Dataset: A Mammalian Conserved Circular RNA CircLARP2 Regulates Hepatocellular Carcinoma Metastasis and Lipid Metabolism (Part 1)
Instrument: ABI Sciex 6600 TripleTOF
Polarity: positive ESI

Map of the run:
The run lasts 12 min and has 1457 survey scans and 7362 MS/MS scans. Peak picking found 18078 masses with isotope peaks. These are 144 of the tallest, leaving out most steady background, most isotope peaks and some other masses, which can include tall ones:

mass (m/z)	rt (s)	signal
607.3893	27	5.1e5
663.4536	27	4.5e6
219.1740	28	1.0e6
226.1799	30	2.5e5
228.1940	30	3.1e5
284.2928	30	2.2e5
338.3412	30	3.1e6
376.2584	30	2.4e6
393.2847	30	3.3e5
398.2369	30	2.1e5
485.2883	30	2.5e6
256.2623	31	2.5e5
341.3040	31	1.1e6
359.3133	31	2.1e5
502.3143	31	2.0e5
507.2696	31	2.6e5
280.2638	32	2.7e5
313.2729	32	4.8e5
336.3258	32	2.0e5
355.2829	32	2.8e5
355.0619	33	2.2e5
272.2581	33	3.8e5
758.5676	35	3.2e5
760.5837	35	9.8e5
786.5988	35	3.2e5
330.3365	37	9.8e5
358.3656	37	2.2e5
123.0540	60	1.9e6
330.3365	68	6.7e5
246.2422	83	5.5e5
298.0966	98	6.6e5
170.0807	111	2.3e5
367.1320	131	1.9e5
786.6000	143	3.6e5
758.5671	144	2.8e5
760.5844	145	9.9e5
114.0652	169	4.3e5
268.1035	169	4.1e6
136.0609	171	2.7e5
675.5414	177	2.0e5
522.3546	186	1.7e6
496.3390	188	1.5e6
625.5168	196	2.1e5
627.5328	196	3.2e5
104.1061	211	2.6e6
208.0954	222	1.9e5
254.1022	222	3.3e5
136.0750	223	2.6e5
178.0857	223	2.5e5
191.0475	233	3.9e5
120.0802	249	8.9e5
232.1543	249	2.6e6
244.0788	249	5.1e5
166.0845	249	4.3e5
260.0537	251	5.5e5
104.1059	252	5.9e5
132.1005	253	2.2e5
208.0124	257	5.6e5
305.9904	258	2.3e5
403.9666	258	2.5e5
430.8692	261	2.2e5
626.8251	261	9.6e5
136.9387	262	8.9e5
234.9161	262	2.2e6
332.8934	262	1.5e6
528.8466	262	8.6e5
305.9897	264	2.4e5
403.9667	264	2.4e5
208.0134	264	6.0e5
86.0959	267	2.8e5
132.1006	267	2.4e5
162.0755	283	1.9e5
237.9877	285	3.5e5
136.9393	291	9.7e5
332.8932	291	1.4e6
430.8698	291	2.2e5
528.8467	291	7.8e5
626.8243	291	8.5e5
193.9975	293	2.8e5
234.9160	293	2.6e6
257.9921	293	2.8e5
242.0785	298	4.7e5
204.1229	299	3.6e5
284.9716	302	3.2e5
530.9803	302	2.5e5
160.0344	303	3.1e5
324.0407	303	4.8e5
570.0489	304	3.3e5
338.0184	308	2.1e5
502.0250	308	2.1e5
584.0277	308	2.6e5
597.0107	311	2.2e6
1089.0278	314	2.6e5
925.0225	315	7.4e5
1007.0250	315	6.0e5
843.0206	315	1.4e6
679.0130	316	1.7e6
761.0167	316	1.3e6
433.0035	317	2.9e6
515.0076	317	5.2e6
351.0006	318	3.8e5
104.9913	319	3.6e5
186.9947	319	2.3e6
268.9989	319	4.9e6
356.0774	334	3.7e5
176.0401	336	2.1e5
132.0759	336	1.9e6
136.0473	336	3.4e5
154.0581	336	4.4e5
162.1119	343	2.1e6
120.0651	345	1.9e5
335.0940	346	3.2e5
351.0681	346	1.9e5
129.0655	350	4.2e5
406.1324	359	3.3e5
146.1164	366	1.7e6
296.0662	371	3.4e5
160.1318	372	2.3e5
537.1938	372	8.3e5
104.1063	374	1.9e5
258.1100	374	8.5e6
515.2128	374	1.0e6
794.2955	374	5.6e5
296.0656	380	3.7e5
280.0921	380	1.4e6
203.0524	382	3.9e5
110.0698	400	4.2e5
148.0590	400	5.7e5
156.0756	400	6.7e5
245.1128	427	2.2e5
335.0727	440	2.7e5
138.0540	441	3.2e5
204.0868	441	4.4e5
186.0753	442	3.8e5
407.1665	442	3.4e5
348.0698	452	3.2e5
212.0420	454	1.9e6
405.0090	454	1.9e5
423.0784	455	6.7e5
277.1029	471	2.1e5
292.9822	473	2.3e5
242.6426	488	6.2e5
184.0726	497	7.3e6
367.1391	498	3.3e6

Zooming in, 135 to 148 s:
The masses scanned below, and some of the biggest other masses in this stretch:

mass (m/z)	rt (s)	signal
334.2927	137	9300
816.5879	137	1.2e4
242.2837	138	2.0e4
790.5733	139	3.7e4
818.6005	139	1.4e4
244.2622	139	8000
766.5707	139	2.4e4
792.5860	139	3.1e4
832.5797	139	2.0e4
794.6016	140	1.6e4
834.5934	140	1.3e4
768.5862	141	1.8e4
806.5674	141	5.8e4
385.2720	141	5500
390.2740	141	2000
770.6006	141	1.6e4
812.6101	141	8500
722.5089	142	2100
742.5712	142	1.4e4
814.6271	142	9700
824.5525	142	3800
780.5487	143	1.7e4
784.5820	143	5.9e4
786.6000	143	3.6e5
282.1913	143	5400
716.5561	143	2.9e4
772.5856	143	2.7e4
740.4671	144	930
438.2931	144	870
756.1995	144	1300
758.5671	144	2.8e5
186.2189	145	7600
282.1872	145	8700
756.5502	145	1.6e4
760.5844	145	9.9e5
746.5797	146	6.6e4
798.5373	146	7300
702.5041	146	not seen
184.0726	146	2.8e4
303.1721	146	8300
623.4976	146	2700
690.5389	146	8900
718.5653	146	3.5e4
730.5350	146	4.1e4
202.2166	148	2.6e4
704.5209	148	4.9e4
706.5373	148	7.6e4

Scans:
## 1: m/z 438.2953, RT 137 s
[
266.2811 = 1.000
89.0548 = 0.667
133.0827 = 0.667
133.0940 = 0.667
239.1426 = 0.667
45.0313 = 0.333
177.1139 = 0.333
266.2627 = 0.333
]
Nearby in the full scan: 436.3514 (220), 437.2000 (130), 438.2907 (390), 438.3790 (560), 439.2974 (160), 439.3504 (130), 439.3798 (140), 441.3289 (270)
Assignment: Ion formula C21H45NO6P+; adduct and structure open.

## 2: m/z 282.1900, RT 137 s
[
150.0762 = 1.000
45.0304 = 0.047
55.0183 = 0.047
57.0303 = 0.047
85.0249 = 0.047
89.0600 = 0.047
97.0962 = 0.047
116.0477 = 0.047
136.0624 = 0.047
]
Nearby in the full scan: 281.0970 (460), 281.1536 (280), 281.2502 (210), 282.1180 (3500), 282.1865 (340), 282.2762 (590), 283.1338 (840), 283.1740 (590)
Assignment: Best ion formula, uncertain: C12H28NO6+. This scan alone may not settle the call.
Peak assignments:
  150.0762 = C5H12NO4+ (loss of C7H16O2)
  89.0600 = C4H9O2+ (loss of C8H19NO4)
  55.0183 = C3H3O+

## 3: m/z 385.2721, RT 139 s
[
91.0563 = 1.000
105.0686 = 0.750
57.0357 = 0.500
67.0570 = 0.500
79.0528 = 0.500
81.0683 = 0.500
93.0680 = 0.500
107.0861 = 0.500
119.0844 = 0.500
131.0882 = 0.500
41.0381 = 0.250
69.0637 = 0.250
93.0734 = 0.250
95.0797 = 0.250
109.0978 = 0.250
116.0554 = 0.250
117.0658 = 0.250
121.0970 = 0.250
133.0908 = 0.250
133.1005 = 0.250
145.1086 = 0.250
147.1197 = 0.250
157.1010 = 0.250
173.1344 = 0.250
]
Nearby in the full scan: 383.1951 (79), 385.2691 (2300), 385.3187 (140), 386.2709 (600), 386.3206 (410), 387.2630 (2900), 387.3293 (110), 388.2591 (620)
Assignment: Best ion formula, uncertain: C25H37O3+. Much of the strong signal is not assigned to this ion.

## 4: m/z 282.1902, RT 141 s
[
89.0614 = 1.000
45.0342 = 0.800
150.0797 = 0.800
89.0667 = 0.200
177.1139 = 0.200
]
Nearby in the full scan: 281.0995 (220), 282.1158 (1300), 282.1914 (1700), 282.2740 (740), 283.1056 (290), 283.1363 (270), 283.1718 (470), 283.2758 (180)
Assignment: Best ion formula, uncertain: C12H28NO6+. This scan alone may not settle the call. Much of the strong signal is not assigned to this ion. The spectrum may be mixed.

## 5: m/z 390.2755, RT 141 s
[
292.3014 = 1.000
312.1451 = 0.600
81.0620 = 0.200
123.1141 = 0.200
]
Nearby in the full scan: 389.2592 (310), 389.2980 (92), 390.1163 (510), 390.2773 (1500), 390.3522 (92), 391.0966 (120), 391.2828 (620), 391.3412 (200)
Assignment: Ion formula C20H41NO4P+; adduct and structure open. This scan alone may not settle the call.
Structure candidates for C20H40NO4P [M+H]+, most likely first:
  CCCCCC=CCC=CCCCCCCCCNCCOP(=O)(O)O (in silico): 13%
  something else: 87%
Peak assignments:
  292.3014 = C20H38N+ (loss of H3PO4)

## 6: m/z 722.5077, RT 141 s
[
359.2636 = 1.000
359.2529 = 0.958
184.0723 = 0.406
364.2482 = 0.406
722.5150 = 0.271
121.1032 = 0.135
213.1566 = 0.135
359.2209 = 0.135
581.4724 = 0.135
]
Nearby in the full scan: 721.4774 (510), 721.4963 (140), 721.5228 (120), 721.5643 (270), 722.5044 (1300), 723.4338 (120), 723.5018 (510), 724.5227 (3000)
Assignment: Best ion formula, uncertain: C41H73NO7P+.
Peak assignments:
  722.5150 = C41H73NO7P+ precursor
  364.2482 = C21H34NO4+
  184.0723 = C5H15NO4P+

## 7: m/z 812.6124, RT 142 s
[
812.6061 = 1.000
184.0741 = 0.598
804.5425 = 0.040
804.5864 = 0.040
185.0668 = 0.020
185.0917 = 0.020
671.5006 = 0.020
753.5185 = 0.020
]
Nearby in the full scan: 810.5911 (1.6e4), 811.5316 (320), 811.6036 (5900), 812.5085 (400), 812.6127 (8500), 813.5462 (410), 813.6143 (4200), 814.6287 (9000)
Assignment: Fragments are those of a phosphatidylcholine. Mass fits PC 38:3, C46H86NO8P, as [M+H]+.

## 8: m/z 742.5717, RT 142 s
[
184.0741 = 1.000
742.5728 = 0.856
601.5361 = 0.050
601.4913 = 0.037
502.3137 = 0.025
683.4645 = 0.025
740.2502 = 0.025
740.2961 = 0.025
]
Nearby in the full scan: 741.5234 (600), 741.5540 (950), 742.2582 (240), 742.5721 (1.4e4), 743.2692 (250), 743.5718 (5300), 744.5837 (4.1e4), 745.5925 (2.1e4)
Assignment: Level 3: PC O-34:3 | C42H80NO7P | [M+H]+.

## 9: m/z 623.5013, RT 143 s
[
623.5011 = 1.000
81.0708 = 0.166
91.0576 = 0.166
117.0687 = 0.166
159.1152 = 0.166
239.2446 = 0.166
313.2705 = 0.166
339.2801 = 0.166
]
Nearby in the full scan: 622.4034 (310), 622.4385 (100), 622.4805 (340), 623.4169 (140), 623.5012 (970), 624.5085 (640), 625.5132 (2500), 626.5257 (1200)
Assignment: Best ion formula, uncertain: C41H67O4+.
Peak assignments:
  623.5011 = C41H67O4+ precursor
  313.2705 = C19H37O3+
  159.1152 = C12H15+
  117.0687 = C9H9+
  81.0708 = C6H9+

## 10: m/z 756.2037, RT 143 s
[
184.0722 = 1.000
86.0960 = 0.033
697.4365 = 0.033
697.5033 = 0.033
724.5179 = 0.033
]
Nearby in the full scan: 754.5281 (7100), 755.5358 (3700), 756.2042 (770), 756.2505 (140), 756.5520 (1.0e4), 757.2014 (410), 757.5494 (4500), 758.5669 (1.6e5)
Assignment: Ranked ion formulas (unconfirmed): C25H42NO25+ 0.14. The spectrum may be mixed.

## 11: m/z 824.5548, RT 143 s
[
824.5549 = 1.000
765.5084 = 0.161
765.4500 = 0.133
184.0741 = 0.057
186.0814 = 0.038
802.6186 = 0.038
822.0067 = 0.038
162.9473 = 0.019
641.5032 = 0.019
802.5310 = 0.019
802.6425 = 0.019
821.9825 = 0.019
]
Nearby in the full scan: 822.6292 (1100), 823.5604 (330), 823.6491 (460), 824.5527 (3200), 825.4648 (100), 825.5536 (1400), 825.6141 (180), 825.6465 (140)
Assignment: Best ion formula, uncertain: C44H84KNO8P+. This ion alone may not settle the call.

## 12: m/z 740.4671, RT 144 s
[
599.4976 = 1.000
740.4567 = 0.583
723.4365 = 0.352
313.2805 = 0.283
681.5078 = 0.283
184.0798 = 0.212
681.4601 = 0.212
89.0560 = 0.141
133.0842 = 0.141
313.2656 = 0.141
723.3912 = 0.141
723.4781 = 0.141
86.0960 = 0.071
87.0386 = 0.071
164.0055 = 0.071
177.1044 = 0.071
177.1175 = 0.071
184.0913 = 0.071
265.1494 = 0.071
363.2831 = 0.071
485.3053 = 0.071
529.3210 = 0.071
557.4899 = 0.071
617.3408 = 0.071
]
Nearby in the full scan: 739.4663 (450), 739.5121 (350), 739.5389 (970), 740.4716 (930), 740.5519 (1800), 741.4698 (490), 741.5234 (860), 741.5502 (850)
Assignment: Neutral losses: NH3 to 723.4365. Small ions: 86.0960 C5H12N+. The spectrum may be mixed.

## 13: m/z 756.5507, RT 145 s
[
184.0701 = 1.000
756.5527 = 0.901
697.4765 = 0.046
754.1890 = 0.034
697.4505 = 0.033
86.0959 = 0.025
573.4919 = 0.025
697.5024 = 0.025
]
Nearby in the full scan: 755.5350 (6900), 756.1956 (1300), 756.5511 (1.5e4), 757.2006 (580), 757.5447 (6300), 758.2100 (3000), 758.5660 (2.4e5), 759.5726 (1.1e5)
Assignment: Best ion formula, uncertain: C42H79NO8P+. This scan alone may not settle the call.

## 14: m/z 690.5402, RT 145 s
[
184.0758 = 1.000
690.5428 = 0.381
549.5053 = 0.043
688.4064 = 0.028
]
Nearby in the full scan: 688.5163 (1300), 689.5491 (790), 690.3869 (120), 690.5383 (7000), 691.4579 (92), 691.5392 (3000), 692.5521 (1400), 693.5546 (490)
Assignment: Ion formula C38H77NO7P+; adduct and structure open. Class: Glycerophospholipids.
Peak assignments:
  690.5428 = C38H77NO7P+ precursor
  549.5053 = C32H70O4P+ (loss of C6H7NO3)
  184.0758 = C12H10NO+

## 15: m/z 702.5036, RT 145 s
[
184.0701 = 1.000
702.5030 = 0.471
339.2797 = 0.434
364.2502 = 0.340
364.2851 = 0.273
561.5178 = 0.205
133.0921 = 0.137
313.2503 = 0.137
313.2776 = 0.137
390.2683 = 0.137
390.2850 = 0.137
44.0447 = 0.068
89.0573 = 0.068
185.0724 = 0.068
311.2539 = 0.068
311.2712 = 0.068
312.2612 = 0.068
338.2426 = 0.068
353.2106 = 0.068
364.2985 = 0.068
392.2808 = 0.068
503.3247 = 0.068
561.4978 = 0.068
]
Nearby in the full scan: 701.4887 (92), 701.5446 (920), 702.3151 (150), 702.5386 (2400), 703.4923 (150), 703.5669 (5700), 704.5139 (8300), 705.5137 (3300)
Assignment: Best ion formula, uncertain: C38H73NO8P+.
Peak assignments:
  702.5030 = C38H73NO8P+ precursor
  561.4978 = C33H70O4P+ (loss of C5H3NO4)
  392.2808 = C23H38NO4+
  364.2851 = C22H38NO3+
  364.2502 = C21H34NO4+
  338.2426 = C16H37NO4P+
  313.2503 = C22H33O+
  311.2712 = C23H35+

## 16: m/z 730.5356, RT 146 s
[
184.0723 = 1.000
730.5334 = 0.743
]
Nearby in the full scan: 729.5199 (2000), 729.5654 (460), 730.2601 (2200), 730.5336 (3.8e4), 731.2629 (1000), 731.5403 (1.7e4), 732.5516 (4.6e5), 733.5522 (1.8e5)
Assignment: Ion formula C40H77NO8P+; adduct and structure open.
Peak assignments:
  730.5334 = C40H77NO8P+ precursor
  184.0723 = C5H15NO4P+

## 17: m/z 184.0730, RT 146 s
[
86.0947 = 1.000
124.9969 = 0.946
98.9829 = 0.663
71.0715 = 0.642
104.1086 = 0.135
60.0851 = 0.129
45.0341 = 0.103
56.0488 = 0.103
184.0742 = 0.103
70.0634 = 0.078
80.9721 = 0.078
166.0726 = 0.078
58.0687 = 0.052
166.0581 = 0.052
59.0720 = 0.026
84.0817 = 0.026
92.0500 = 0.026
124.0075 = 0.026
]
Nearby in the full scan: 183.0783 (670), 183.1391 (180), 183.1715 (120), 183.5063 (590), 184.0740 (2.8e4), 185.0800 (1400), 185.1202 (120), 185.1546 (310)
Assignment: Ion formula C5H15NO4P+; adduct and structure open. This scan alone may not settle the call. Much of the strong signal is not assigned to this ion.

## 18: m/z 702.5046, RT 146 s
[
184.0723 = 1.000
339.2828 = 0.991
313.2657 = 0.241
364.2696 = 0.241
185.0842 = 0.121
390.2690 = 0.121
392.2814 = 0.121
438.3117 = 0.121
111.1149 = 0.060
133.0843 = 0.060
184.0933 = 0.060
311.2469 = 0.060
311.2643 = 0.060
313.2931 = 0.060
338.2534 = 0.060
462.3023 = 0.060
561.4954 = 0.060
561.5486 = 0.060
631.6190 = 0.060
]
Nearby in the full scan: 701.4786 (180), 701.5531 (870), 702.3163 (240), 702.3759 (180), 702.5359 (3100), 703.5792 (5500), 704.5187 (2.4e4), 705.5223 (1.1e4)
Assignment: Fragments are those of a phosphatidylcholine. Mass fits PC 30:2, C38H72NO8P, as [M+H]+.
Peak assignments:
  438.3117 = C25H45NO3P+
  392.2814 = C23H38NO4+
  184.0723 = C5H15NO4P+

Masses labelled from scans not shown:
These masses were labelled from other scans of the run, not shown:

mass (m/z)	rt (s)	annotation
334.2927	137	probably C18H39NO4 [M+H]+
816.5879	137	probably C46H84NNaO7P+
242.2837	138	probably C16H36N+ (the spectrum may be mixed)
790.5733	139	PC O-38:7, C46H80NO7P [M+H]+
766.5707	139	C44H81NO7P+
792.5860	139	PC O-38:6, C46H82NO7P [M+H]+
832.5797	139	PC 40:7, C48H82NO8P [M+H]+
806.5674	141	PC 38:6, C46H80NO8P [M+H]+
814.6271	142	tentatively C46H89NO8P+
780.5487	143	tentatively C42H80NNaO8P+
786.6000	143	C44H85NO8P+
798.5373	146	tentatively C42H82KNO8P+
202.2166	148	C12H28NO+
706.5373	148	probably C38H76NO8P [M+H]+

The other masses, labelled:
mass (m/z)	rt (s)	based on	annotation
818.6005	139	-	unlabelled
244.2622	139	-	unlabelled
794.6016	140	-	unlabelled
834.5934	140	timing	probably [M+Na]+ of the molecule that gives 812.6101 (PC 38:3)
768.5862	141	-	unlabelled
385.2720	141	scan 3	tentatively C25H37O3+ (the spectrum may be mixed)
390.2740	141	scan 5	probably C20H41NO4P+
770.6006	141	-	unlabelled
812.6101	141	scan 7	PC 38:3, C46H86NO8P [M+H]+
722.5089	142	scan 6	tentatively C41H73NO7P+
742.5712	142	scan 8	PC O-34:3, C42H80NO7P [M+H]+
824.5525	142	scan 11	tentatively C44H84KNO8P+
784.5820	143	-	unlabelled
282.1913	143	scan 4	tentatively C12H28NO6+ (the spectrum may be mixed)
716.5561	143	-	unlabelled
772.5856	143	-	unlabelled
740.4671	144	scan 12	unlabelled
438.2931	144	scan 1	probably C21H45NO6P+
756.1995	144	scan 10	unlabelled
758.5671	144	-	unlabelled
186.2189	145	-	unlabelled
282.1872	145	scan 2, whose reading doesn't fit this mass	unlabelled
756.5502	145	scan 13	tentatively C42H79NO8P+
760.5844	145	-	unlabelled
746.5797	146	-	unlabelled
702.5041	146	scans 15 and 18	PC 30:2, C38H72NO8P [M+H]+ (not in the survey scan, so doubtful)
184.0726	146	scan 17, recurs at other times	probably C5H15NO4P+ (the spectrum may be mixed) (perhaps background, or a peak's tail)
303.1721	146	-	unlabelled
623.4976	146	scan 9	tentatively C41H67O4+
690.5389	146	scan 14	C38H77NO7P+
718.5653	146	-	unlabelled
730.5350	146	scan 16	C40H77NO8P+
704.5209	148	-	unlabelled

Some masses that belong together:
- At 141 s, 2 masses probably come from one molecule, PC 38:3 (C46H86NO8P): 812.6101 [M+H]+ and 834.5934 [M+Na]+.